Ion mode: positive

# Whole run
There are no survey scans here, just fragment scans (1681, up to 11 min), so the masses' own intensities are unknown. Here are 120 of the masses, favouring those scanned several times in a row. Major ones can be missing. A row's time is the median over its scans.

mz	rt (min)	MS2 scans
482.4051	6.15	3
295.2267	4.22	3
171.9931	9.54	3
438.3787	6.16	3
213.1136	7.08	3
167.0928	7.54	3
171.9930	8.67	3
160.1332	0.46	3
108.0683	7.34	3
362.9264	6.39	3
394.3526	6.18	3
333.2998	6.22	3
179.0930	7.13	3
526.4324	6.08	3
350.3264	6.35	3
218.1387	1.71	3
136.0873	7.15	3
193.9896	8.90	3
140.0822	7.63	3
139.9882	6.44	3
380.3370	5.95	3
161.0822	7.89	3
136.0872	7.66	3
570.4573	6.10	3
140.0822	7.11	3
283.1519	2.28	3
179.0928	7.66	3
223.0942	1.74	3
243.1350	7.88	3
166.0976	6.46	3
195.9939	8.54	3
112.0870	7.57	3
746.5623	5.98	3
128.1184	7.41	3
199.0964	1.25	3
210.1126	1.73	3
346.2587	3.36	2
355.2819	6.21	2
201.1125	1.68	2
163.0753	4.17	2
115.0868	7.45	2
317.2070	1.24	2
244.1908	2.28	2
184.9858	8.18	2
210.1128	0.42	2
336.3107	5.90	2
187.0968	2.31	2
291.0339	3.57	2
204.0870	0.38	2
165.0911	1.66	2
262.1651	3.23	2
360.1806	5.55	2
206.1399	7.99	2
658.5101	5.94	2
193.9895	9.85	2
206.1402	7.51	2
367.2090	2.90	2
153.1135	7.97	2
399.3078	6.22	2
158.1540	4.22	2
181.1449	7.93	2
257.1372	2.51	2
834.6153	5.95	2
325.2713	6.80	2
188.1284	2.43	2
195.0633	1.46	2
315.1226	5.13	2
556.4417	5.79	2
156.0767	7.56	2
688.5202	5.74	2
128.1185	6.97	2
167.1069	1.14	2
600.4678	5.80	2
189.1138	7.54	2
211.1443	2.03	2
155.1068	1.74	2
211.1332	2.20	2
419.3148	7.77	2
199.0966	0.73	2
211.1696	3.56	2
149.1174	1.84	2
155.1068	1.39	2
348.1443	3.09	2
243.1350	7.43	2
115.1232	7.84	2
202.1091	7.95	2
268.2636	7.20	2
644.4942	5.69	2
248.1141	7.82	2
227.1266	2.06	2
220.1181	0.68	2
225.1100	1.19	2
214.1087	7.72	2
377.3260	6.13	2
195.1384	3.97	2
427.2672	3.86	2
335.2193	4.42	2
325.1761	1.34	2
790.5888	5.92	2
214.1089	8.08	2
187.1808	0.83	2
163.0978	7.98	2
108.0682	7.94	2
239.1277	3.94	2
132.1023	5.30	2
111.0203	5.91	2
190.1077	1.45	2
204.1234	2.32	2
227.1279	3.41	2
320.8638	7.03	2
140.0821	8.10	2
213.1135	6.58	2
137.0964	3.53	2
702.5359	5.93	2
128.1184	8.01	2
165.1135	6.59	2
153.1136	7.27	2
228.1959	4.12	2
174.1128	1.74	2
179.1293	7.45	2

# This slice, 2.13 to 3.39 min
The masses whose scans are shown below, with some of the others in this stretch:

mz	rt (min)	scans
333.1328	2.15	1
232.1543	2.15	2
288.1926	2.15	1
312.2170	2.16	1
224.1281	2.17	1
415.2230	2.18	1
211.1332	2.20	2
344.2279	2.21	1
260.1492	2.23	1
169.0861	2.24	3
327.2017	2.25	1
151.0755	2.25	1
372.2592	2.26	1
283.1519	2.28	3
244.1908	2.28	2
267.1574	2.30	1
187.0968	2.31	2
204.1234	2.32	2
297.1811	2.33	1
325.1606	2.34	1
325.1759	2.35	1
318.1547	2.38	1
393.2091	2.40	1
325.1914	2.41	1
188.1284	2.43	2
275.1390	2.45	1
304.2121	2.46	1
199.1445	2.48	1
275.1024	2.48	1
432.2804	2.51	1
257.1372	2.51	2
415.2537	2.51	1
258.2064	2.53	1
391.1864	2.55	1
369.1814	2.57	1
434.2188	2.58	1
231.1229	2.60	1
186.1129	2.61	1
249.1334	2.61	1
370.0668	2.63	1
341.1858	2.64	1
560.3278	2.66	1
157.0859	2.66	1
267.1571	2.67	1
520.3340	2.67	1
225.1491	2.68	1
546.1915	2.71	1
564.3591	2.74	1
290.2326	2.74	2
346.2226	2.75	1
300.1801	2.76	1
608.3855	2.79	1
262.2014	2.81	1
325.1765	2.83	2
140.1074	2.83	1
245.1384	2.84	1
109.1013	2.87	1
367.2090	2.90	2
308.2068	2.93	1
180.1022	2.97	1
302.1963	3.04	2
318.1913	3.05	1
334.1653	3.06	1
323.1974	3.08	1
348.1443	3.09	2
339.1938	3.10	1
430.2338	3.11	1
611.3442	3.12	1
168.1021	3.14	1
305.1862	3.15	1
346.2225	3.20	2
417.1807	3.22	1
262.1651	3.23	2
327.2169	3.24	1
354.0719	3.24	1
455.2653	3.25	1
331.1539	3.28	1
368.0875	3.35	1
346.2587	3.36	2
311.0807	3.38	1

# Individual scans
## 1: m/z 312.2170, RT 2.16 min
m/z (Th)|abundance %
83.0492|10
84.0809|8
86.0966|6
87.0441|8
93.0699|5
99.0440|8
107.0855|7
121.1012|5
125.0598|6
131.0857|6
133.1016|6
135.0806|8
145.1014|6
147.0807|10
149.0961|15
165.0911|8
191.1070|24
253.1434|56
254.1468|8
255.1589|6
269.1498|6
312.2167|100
Ion C17H30NO4+, likely [M]+ of C17H30NO4; structure open. Estimated probability 0.92.
Assigned peaks: 83.0492 C5H7O+ | 84.0809 C5H10N+ | 86.0966 C5H12N+ | 87.0441 C4H7O2+ | 93.0699 C7H9+ | 99.0440 C5H7O2+ | 107.0855 C8H11+ | 121.1012 C9H13+ | 125.0598 C7H9O2+ | 131.0857 C10H11+ | 133.1016 C10H13+ | 135.0806 C9H11O+ | 145.1014 C11H13+ | 147.0807 C10H11O+ | 149.0961 C10H13O+ | 165.0911 C10H13O2+ | 253.1434 C14H21O4+ (loss of C3H9N) | 255.1589 C14H23O4+ (loss of C3H7N) | 312.2167 C17H30NO4+ (precursor)
Possible structures for C17H30NO4 [M]+ (probability): C[N+](C)(C)CCOC(=O)CC1CCC(=O)C1CC=CCCO (in silico) 0.11 | other 0.89

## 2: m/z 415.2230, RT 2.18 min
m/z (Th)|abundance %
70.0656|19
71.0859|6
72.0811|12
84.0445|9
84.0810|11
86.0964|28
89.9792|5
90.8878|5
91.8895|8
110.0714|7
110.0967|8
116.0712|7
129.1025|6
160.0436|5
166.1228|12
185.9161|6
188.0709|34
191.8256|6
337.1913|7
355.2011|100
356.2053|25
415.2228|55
Ion C23H31N2O5+, likely [M+H]+ of C23H30N2O5; structure open. Estimated probability 0.74.
Assigned peaks: 70.0656 C4H8N+ | 71.0859 C5H11+ | 72.0811 C4H10N+ | 84.0445 C4H6NO+ | 84.0810 C5H10N+ | 86.0964 C5H12N+ | 110.0967 C7H12N+ | 116.0712 C5H10NO2+ | 129.1025 C6H13N2O+ | 166.1228 C10H16NO+ | 188.0709 C11H10NO2+ | 337.1913 C21H25N2O2+ (loss of C2H6O3) | 355.2011 C21H27N2O3+ (loss of C2H4O2) | 415.2228 C23H31N2O5+ (precursor)

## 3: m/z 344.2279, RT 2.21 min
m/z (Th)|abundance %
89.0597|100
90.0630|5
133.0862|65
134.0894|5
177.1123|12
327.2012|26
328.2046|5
heptaethylene glycol, OCCOCCOCCOCCOCCOCCOCCO; C14H30O8, [M+NH4]+. No standard was run. Estimated probability 0.96.
Assigned peaks: 89.0597 C4H9O2+ from *CCOCCO | 133.0862 C6H13O3+ from *CCOCCOCCO | 177.1123 C8H17O4+ from *CCOCCOCCOCCO | 327.2012 C14H31O8+ (loss of NH3)
Possible structures for C14H30O8 [M+NH4]+ (probability): heptaethylene glycol, OCCOCCOCCOCCOCCOCCOCCO 0.96 | other 0.04

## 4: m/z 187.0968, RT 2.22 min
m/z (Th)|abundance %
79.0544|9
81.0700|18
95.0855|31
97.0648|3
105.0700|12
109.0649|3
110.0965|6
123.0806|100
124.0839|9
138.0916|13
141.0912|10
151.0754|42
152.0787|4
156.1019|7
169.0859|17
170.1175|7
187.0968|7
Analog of Azelaic acid (O=C(O)CCCCCCCC(=O)O); mass difference -2.0157, -H2. 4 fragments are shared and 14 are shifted. Formula C9H14O4, [M+H]+. The scaffold is a hypothesis.
Assigned peaks: 79.0544 C6H7+ | 81.0700 C6H9+ | 95.0855 C7H11+ (loss of C2H4O4) | 105.0700 C8H9+ | 109.0649 C7H9O+ (loss of C2H6O3) | 123.0806 C8H11O+ (loss of CH2O2 + H2O) | 141.0912 C8H13O2+ (loss of CH2O2) | 151.0754 C9H11O2+ (loss of 2 H2O) | 169.0859 C9H13O3+ (loss of H2O) | 187.0968 C9H15O4+ (precursor)

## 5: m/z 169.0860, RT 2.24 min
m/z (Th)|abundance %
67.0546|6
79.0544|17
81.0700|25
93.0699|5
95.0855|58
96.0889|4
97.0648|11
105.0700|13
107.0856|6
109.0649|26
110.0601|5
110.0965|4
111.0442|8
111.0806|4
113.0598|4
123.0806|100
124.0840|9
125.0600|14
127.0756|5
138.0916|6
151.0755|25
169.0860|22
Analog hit: Terrein | CCCC1CC(=O)C(=O)C1=O | [M+H]+ | delta +14.0157 | +CH2. (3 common, 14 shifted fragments) Formula C9H12O3, [M+H]+. The formula is firmer than the structure.
Assigned peaks: 67.0546 C5H7+ | 79.0544 C6H7+ (loss of C3H6O3) | 81.0700 C6H9+ (loss of C3H4O3) | 93.0699 C7H9+ (loss of C2H4O3) | 95.0855 C7H11+ (loss of C2H2O3) | 97.0648 C6H9O+ (loss of C3H4O2) | 105.0700 C8H9+ (loss of CH2O2 + H2O) | 107.0856 C8H11+ (loss of CH2O3) | 109.0649 C7H9O+ (loss of C2H4O2) | 111.0442 C6H7O2+ (loss of C3H6O) | 111.0806 C7H11O+ (loss of C2H2O2) | 123.0806 C8H11O+ (loss of CH2O2) | 125.0600 C7H9O2+ (loss of C2H4O) | 127.0756 C7H11O2+ (loss of C2H2O) | 151.0755 C9H11O2+ (loss of H2O) | 169.0860 C9H13O3+ (precursor)

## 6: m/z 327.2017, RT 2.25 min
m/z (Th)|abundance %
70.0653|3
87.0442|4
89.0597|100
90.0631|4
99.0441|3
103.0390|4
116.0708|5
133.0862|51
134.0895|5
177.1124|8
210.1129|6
Comes out with scan 3, and together they fit one molecule, C14H30O8, as [M+NH4]+ there and [M+H]+ here. So this ion is probably C14H31O8+.
Assigned peaks: 89.0597 C4H9O2+ | 103.0390 C4H7O3+ | 133.0862 C6H13O3+ | 177.1124 C8H17O4+

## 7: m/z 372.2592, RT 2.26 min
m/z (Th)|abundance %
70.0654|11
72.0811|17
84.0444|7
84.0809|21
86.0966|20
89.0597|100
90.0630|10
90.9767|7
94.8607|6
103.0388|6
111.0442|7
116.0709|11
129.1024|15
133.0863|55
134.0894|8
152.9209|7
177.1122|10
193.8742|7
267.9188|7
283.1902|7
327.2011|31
Ion formula probably C16H38NO8+. Estimated probability 0.87.
Assigned peaks: 89.0597 C4H9O2+ | 103.0388 C4H7O3+ | 111.0442 C6H7O2+ | 133.0863 C6H13O3+ | 177.1122 C8H17O4+ | 283.1902 C16H27O4+ | 327.2011 C14H31O8+ (loss of C2H7N)

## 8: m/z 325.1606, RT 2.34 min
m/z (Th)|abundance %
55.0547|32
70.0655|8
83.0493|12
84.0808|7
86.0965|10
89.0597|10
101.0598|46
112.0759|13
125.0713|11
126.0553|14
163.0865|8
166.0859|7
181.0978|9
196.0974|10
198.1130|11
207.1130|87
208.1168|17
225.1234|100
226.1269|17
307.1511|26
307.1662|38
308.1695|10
C12H25N2O8+ fits the precursor's mass; [M+H]+ of C12H24N2O8. Structure not assigned.
Assigned peaks: 55.0547 C4H7+ | 70.0655 C4H8N+ | 83.0493 C5H7O+ | 84.0808 C5H10N+ | 86.0965 C5H12N+ | 89.0597 C4H9O2+ | 101.0598 C5H9O2+ | 112.0759 C6H10NO+ | 125.0713 C6H9N2O+ | 126.0553 C6H8NO2+ | 163.0865 C9H11N2O+ | 166.0859 C9H12NO2+ | 181.0978 C9H13N2O2+ | 196.0974 C10H14NO3+ | 198.1130 C10H16NO3+ | 207.1130 C11H15N2O2+ | 225.1234 C11H17N2O3+ | 307.1511 C12H23N2O7+ (loss of H2O)

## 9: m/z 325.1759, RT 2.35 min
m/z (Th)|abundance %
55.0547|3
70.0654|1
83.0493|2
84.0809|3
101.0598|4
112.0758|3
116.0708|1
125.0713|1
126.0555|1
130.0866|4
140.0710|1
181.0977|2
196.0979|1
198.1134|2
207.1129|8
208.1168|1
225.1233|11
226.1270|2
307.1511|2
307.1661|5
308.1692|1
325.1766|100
Ion formula probably C16H25N2O5+. Estimated probability 0.80.
Assigned peaks: 55.0547 C4H7+ | 70.0654 C4H8N+ | 83.0493 C5H7O+ | 84.0809 C5H10N+ | 101.0598 C5H9O2+ | 112.0758 C6H10NO+ | 116.0708 C5H10NO2+ | 125.0713 C6H9N2O+ | 126.0555 C6H8NO2+ | 130.0866 C6H12NO2+ | 140.0710 C7H10NO2+ | 181.0977 C9H13N2O2+ | 196.0979 C10H14NO3+ | 198.1134 C10H16NO3+ | 207.1129 C11H15N2O2+ | 225.1233 C11H17N2O3+ | 307.1661 C16H23N2O4+ (loss of H2O) | 325.1766 C16H25N2O5+ (precursor)

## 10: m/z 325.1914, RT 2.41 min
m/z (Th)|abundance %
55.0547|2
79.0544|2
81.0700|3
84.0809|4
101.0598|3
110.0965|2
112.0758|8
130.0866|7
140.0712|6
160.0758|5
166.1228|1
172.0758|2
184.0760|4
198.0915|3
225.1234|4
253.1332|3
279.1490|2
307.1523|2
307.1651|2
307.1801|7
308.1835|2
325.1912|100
Level 4: C20H25N2O2+.
Assigned peaks: 55.0547 C4H7+ | 79.0544 C6H7+ | 81.0700 C6H9+ | 84.0809 C5H10N+ | 101.0598 C5H9O2+ | 110.0965 C7H12N+ | 112.0758 C6H10NO+ | 130.0866 C6H12NO2+ | 140.0712 C7H10NO2+ | 160.0758 C10H10NO+ | 166.1228 C10H16NO+ | 172.0758 C11H10NO+ | 184.0760 C12H10NO+ | 198.0915 C13H12NO+ | 253.1332 C16H17N2O+ (loss of C4H8O) | 279.1490 C18H19N2O+ (loss of C2H6O) | 307.1801 C20H23N2O+ (loss of H2O) | 325.1912 C20H25N2O2+ (precursor)

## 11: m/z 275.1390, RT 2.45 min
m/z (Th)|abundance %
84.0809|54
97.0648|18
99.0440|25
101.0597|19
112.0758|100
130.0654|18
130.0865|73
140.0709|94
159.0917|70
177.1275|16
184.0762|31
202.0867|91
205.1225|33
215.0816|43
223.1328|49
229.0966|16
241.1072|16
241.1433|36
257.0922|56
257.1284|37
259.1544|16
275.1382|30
Formula only (level 4): C15H18N2O3, [M+H]+.
Assigned peaks: 84.0809 C5H10N+ | 97.0648 C6H9O+ | 99.0440 C5H7O2+ | 101.0597 C5H9O2+ | 112.0758 C6H10NO+ | 130.0654 C9H8N+ | 130.0865 C6H12NO2+ | 140.0709 C7H10NO2+ | 159.0917 C10H11N2+ | 177.1275 C12H17O+ (loss of C3H2N2O2) | 184.0762 C12H10NO+ (loss of C3H9NO2) | 202.0867 C12H12NO2+ (loss of C3H7NO) | 205.1225 C13H17O2+ (loss of C2H2N2O) | 215.0816 C12H11N2O2+ (loss of C3H8O) | 229.0966 C13H13N2O2+ (loss of C2H6O) | 257.1284 C15H17N2O2+ (loss of H2O) | 275.1382 C15H19N2O3+ (precursor)

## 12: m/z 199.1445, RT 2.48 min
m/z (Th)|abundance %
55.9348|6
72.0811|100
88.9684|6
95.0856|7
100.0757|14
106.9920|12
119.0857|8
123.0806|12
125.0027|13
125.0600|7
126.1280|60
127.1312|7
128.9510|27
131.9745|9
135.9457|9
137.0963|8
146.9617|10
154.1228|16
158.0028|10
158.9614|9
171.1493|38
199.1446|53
Ion C10H19N2O2+, likely [M+H]+ of C10H18N2O2; structure open. Estimated probability 0.79.
Assigned peaks: 72.0811 C4H10N+ | 95.0856 C7H11+ | 100.0757 C5H10NO+ (loss of C5H9NO) | 119.0857 C9H11+ | 123.0806 C8H11O+ (loss of C2H8N2O) | 125.0600 C7H9O2+ (loss of C3H10N2) | 126.1280 C8H16N+ (loss of C2H3NO2) | 137.0963 C9H13O+ (loss of CH6N2O) | 154.1228 C9H16NO+ (loss of CH3NO) | 171.1493 C9H19N2O+ (loss of CO) | 199.1446 C10H19N2O2+ (precursor)
Possible structures for C10H18N2O2 [M+H]+ (probability): 3,6-Diisopropylpiperazine-2,5-dione, CC(C)C1NC(=O)C(C(C)C)NC1=O 0.32 | other 0.68

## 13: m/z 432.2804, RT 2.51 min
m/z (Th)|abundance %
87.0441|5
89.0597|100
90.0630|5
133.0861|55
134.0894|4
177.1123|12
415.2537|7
Likely Nonaethylene glycol, OCCOCCOCCOCCOCCOCCOCCOCCOCCO (C18H38O10, [M+NH4]+). Estimated probability 0.88.
Assigned peaks: 87.0441 C4H7O2+ | 89.0597 C4H9O2+ from *CCOCCO | 133.0861 C6H13O3+ from *CCOCCOCCO | 177.1123 C8H17O4+ from *CCOCCOCCOCCO | 415.2537 C18H39O10+ (loss of NH3)
Possible structures for C18H38O10 [M+NH4]+ (probability): Nonaethylene glycol, OCCOCCOCCOCCOCCOCCOCCOCCOCCO 0.88 | other 0.12

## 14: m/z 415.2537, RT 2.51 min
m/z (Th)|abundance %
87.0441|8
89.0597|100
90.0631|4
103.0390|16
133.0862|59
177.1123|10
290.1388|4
Comes out with scan 13, and the two masses fit one molecule, C18H38O10, as [M+NH4]+ there and [M+H]+ here. [M+H]+ of C18H38O10. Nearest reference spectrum Nonaethylene glycol, C(COCCOCCOCCOCCO)OCCOCCOCCOCCO; the fit is partial, so an isomer is as likely.
Assigned peaks: 87.0441 C4H7O2+ | 89.0597 C4H9O2+ | 133.0862 C6H13O3+ | 177.1123 C8H17O4+

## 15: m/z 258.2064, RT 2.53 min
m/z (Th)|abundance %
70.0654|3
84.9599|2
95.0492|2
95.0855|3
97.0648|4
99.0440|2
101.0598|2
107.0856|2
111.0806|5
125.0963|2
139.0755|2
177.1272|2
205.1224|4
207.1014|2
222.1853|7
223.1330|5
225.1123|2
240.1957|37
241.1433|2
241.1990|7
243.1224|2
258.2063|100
Ion C14H28NO3+, likely [M+H]+ of C14H27NO3; structure open. Estimated probability 0.72.
Assigned peaks: 70.0654 C4H8N+ | 95.0492 C6H7O+ | 95.0855 C7H11+ | 97.0648 C6H9O+ | 99.0440 C5H7O2+ | 101.0598 C5H9O2+ | 107.0856 C8H11+ | 111.0806 C7H11O+ | 125.0963 C8H13O+ | 139.0755 C8H11O2+ | 177.1272 C12H17O+ | 222.1853 C14H24NO+ (loss of 2 H2O) | 240.1957 C14H26NO2+ (loss of H2O) | 258.2063 C14H28NO3+ (precursor)

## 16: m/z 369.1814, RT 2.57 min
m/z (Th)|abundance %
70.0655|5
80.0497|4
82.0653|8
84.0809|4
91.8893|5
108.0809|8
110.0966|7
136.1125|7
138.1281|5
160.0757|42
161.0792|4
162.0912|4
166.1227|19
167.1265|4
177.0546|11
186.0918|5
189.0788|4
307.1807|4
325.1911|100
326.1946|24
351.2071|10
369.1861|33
Ion C21H25N2O4+, likely [M+H]+ of C21H24N2O4; structure open. Estimated probability 0.92.
Assigned peaks: 70.0655 C4H8N+ | 80.0497 C5H6N+ | 82.0653 C5H8N+ | 108.0809 C7H10N+ | 110.0966 C7H12N+ | 136.1125 C9H14N+ | 138.1281 C9H16N+ | 160.0757 C10H10NO+ | 166.1227 C10H16NO+ | 177.0546 C10H9O3+ | 186.0918 C12H12NO+ | 325.1911 C20H25N2O2+ (loss of CO2)

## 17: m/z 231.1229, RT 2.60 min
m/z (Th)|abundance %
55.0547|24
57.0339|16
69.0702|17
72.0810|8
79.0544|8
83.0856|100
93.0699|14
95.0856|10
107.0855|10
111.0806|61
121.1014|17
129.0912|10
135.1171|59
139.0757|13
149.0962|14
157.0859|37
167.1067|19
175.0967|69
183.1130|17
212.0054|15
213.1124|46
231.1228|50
Ion formula C11H19O5+; adduct and structure open. Estimated probability 1.00.
Assigned peaks: 55.0547 C4H7+ | 57.0339 C3H5O+ | 69.0702 C5H9+ | 79.0544 C6H7+ | 83.0856 C6H11+ | 93.0699 C7H9+ | 95.0856 C7H11+ | 107.0855 C8H11+ | 111.0806 C7H11O+ | 121.1014 C9H13+ | 129.0912 C7H13O2+ | 135.1171 C10H15+ (loss of CH4O5) | 139.0757 C8H11O2+ (loss of C3H8O3) | 149.0962 C10H13O+ | 157.0859 C8H13O3+ (loss of C3H6O2) | 167.1067 C10H15O2+ (loss of CH2O2 + H2O) | 175.0967 C8H15O4+ (loss of C3H4O) | 213.1124 C11H17O4+ (loss of H2O) | 231.1228 C11H19O5+ (precursor)

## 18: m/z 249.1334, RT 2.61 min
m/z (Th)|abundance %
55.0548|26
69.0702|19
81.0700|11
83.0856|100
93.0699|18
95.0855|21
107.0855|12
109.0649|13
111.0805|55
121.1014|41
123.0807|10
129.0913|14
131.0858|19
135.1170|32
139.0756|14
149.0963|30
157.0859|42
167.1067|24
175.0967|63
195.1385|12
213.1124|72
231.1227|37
Tentatively the lipid MG 8:1;O2 (C11H20O6, [M+H]+). Estimated probability 0.55.
Assigned peaks: 55.0548 C4H7+ | 69.0702 C5H9+ | 81.0700 C6H9+ | 83.0856 C6H11+ | 93.0699 C7H9+ | 95.0855 C7H11+ | 107.0855 C8H11+ | 109.0649 C7H9O+ | 111.0805 C7H11O+ | 121.1014 C9H13+ | 123.0807 C8H11O+ | 129.0913 C7H13O2+ | 131.0858 C10H11+ | 135.1170 C10H15+ | 139.0756 C8H11O2+ | 149.0963 C10H13O+ | 157.0859 C8H13O3+ (loss of C3H8O3) | 167.1067 C10H15O2+ | 175.0967 C8H15O4+ (loss of C3H6O2) | 213.1124 C11H17O4+ (loss of 2 H2O) | 231.1227 C11H19O5+ (loss of H2O)

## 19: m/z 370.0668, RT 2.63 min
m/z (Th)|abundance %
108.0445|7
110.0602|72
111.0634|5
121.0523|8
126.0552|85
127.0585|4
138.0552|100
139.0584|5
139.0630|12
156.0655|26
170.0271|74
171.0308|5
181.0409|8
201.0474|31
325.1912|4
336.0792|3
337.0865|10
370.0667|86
Ion C15H14F2N3O4S+, likely [M+H]+ of C15H13F2N3O4S; structure open. Estimated probability 0.98.
Assigned peaks: 108.0445 C6H6NO+ | 110.0602 C6H8NO+ | 126.0552 C6H8NO2+ | 138.0552 C7H8NO2+ | 139.0630 C7H9NO2+• | 181.0409 C8H6FN2O2+ | 370.0667 C15H14F2N3O4S+ (precursor)

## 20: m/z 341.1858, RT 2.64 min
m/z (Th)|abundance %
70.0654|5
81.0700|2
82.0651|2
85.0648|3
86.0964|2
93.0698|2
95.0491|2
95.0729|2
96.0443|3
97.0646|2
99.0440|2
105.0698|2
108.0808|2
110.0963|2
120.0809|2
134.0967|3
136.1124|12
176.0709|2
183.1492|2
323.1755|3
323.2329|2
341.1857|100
Ion C20H25N2O3+, likely [M+H]+ of C20H24N2O3; structure open. Estimated probability 0.92.
Assigned peaks: 70.0654 C4H8N+ | 81.0700 C6H9+ | 82.0651 C5H8N+ | 85.0648 C5H9O+ | 86.0964 C5H12N+ | 93.0698 C7H9+ | 95.0491 C6H7O+ | 96.0443 C5H6NO+ | 97.0646 C6H9O+ | 99.0440 C5H7O2+ | 105.0698 C8H9+ | 108.0808 C7H10N+ | 110.0963 C7H12N+ | 120.0809 C8H10N+ | 134.0967 C9H12N+ | 136.1124 C9H14N+ | 176.0709 C10H10NO2+ | 183.1492 C10H19N2O+ | 323.1755 C20H23N2O2+ (loss of H2O) | 341.1857 C20H25N2O3+ (precursor)
Possible structures for C20H24N2O3 [M+H]+ (probability): 3-hydroxyquinidine, C=CC1(O)CN2CCC1CC2C(O)c1ccnc2ccc(OC)cc12 0.09 | C=CC1CN2CCC1CC2C(O)C1=c2cc(OC)ccc2=NC(=O)C1 0.08 | C=CC1CN2CCC1CC2C(O)C1=C2OC2Nc2ccc(OC)cc21 0.03 | other 0.80

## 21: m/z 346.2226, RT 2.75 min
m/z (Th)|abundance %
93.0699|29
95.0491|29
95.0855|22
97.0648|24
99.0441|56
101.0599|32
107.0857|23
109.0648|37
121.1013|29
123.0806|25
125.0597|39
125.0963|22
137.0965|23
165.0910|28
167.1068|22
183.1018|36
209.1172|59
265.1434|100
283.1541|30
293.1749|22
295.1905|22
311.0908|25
Ion formula C17H32NO6+; adduct and structure open. Estimated probability 0.93.
Assigned peaks: 93.0699 C7H9+ | 95.0491 C6H7O+ | 95.0855 C7H11+ | 97.0648 C6H9O+ | 99.0441 C5H7O2+ | 101.0599 C5H9O2+ | 107.0857 C8H11+ | 109.0648 C7H9O+ | 121.1013 C9H13+ | 123.0806 C8H11O+ | 125.0597 C7H9O2+ | 125.0963 C8H13O+ | 137.0965 C9H13O+ | 165.0910 C10H13O2+ | 167.1068 C10H15O2+ | 183.1018 C10H15O3+ | 265.1434 C15H21O4+ | 283.1541 C15H23O5+ | 293.1749 C17H25O4+ (loss of 2 H2O + NH3)

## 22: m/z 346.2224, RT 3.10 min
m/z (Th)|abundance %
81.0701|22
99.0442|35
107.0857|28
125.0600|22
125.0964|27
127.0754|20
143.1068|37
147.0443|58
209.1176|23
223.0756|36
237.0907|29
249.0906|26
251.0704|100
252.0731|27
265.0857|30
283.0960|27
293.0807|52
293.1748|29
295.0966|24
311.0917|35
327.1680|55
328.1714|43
Ion C17H32NO6+, likely [M+NH4]+ of C17H28O6; structure open. This scan alone may not settle the call. Estimated probability 0.89.
Assigned peaks: 81.0701 C6H9+ | 99.0442 C5H7O2+ | 107.0857 C8H11+ | 125.0600 C7H9O2+ | 125.0964 C8H13O+ | 127.0754 C7H11O2+ | 143.1068 C8H15O2+ | 147.0443 C9H7O2+ | 293.1748 C17H25O4+ (loss of 2 H2O + NH3)

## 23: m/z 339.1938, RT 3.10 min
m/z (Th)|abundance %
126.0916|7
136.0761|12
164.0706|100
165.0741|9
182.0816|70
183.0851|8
By mass alone: 136.0761 C8H10NO+, 126.0916 C7H12NO+.

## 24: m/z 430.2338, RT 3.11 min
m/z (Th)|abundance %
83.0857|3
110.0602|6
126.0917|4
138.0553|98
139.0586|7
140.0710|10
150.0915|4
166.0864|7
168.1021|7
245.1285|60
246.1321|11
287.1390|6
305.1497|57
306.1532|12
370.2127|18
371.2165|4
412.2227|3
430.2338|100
Ion C23H32N3O5+, likely [M+H]+ of C23H31N3O5; structure open. Estimated probability 0.84.
Assigned peaks: 110.0602 C6H8NO+ | 126.0917 C7H12NO+ | 138.0553 C7H8NO2+ | 140.0710 C7H10NO2+ | 166.0864 C9H12NO2+ | 168.1021 C9H14NO2+ | 245.1285 C14H17N2O2+ | 287.1390 C16H19N2O3+ | 305.1497 C16H21N2O4+ | 370.2127 C21H28N3O3+ (loss of C2H4O2) | 430.2338 C23H32N3O5+ (precursor)

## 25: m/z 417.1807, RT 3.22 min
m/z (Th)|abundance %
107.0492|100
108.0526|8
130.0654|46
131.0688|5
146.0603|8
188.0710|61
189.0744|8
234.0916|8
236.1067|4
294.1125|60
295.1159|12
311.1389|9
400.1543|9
Ion C25H25N2O4+, likely [M+H]+ of C25H24N2O4; structure open. Estimated probability 0.99.
Assigned peaks: 107.0492 C7H7O+ | 130.0654 C9H8N+ | 146.0603 C9H8NO+ | 188.0710 C11H10NO2+ | 234.0916 C16H12NO+ | 236.1067 C16H14NO+ | 294.1125 C18H16NO3+ | 311.1389 C18H19N2O3+ | 400.1543 C25H22NO4+ (loss of NH3)

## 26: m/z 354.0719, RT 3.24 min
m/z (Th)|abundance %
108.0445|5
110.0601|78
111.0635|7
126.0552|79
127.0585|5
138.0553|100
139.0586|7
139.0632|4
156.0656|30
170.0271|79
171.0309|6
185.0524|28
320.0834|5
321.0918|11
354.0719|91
Level 3: C15H13F2N3O3S | [M+H]+ | 4'-O-Demethyl pantoprazole sulfide or isomer | COc1c(CSc2nc3ccc(OC(F)F)cc3[nH]2)[nH]ccc1=O.
Assigned peaks: 108.0445 C6H6NO+ | 110.0601 C6H8NO+ | 126.0552 C6H8NO2+ | 170.0271 C7H8NO2S+ | 185.0524 C8H7F2N2O+ | 320.0834 C15H12F2N3O3+ (loss of H2S) | 321.0918 C15H13F2N3O3+• | 354.0719 C15H14F2N3O3S+ (precursor)

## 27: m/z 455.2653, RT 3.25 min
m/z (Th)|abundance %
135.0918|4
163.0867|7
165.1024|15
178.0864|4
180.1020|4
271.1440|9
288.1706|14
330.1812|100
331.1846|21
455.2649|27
Ion formula C25H35N4O4+; adduct and structure open. Estimated probability 0.91.
Assigned peaks: 135.0918 C8H11N2+ | 163.0867 C9H11N2O+ | 165.1024 C9H13N2O+ | 271.1440 C16H19N2O2+ | 288.1706 C16H22N3O2+ | 330.1812 C18H24N3O3+ | 455.2649 C25H35N4O4+ (precursor)

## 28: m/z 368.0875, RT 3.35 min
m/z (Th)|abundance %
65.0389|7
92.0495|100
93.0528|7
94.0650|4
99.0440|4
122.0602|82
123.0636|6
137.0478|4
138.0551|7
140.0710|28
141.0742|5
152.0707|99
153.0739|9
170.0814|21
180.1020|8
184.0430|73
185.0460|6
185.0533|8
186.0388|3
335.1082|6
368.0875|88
[M+H]+ of C16H15F2N3O3S. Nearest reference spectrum Pantoprazole sulfide, COc1ccnc(CSc2nc3cc(OC(F)F)ccc3[nH]2)c1OC; the fit is partial, so an isomer is as likely.
Assigned peaks: 92.0495 C6H6N+ | 94.0650 C6H8N+ | 122.0602 C7H8NO+ | 138.0551 C7H8NO2+ | 152.0707 C8H10NO2+ | 368.0875 C16H16F2N3O3S+ (precursor)

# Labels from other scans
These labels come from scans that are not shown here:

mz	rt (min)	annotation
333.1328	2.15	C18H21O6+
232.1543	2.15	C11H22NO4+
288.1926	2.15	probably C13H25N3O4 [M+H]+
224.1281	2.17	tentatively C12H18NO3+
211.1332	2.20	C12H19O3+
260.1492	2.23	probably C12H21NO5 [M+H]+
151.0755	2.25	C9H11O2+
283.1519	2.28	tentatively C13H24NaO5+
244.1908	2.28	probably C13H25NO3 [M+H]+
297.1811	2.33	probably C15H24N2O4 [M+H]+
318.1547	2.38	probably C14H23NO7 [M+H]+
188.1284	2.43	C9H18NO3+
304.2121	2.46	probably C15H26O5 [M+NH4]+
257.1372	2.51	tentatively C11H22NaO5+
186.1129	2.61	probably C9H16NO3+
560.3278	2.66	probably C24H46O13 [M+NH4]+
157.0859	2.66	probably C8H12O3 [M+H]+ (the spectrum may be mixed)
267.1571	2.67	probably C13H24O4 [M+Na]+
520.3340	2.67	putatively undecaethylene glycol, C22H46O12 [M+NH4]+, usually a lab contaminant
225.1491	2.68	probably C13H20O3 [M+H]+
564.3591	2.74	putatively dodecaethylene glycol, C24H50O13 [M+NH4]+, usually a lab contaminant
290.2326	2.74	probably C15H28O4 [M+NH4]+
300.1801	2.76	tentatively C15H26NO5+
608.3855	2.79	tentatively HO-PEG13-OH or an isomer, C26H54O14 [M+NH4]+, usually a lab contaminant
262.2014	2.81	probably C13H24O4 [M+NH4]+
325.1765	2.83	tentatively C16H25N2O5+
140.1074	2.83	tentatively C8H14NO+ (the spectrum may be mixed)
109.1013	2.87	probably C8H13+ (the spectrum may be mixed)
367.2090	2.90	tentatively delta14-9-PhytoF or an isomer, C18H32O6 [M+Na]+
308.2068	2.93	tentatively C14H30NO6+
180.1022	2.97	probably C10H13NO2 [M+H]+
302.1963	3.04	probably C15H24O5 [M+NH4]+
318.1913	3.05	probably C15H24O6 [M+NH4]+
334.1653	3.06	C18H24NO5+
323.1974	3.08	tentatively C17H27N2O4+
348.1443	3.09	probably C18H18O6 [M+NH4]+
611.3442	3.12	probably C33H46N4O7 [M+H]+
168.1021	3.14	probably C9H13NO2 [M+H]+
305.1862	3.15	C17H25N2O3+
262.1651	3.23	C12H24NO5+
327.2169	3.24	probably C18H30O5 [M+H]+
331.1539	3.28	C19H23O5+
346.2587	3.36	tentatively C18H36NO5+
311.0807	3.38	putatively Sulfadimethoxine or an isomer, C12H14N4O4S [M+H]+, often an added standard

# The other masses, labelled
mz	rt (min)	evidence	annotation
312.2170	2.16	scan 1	probably C17H30NO4 [M]+
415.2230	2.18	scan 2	probably C23H30N2O5 [M+H]+
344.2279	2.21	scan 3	heptaethylene glycol, C14H30O8 [M+NH4]+, usually a lab contaminant
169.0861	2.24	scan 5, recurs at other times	probably C9H12O3 [M+H]+ (perhaps background, or a peak's tail)
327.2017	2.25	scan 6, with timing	probably [M+H]+ of the molecule that gives 344.2279 (heptaethylene glycol), usually a lab contaminant
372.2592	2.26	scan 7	tentatively C16H38NO8+
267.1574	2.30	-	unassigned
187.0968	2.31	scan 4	probably C9H14O4 [M+H]+
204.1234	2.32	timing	probably [M+NH4]+ of the molecule that gives 187.0968 (C9H14O4)
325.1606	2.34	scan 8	probably C12H24N2O8 [M+H]+
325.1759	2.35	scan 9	tentatively C16H25N2O5+
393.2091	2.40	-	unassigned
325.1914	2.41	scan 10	C20H25N2O2+
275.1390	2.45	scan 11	probably C15H18N2O3 [M+H]+
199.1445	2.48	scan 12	probably C10H18N2O2 [M+H]+
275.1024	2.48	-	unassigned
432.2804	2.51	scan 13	likely Nonaethylene glycol, C18H38O10 [M+NH4]+, usually a lab contaminant
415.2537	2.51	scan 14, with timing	probably [M+H]+ of the molecule that gives 432.2804 (likely Nonaethylene glycol), usually a lab contaminant
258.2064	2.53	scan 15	probably C14H27NO3 [M+H]+
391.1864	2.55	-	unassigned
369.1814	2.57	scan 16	probably C21H24N2O4 [M+H]+
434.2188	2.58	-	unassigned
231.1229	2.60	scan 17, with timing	probably [M+H-H2O]+ of the molecule that gives 249.1334 (tentatively MG 8:1;O2)
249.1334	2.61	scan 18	tentatively MG 8:1;O2, C11H20O6 [M+H]+
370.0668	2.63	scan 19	probably C15H13F2N3O4S [M+H]+
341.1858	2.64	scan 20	probably C20H24N2O3 [M+H]+
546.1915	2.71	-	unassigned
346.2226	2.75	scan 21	C17H32NO6+
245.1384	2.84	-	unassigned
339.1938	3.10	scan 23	unassigned
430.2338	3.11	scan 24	probably C23H31N3O5 [M+H]+
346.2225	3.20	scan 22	probably C17H28O6 [M+NH4]+
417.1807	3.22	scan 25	probably C25H24N2O4 [M+H]+
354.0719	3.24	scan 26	tentatively 4'-O-Demethyl pantoprazole sulfide or an isomer, C15H13F2N3O3S [M+H]+
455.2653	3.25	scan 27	C25H35N4O4+
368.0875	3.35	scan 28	tentatively Pantoprazole sulfide or an isomer, C16H15F2N3O3S [M+H]+

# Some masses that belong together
- At 2.21 min, 2 masses probably come from one molecule, heptaethylene glycol (C14H30O8), usually a lab contaminant: 344.2279 [M+NH4]+ and 327.2017 [M+H]+.
- At 2.31 min, 2 masses probably come from one molecule, C9H14O4: 187.0968 [M+H]+ and 204.1234 [M+NH4]+.
- At 2.51 min, 2 masses probably come from one molecule, likely Nonaethylene glycol (C18H38O10), usually a lab contaminant: 432.2804 [M+NH4]+ and 415.2537 [M+H]+.
- At 2.61 min, 2 masses probably come from one molecule, tentatively MG 8:1;O2 (C11H20O6): 249.1334 [M+H]+ and 231.1229 [M+H-H2O]+.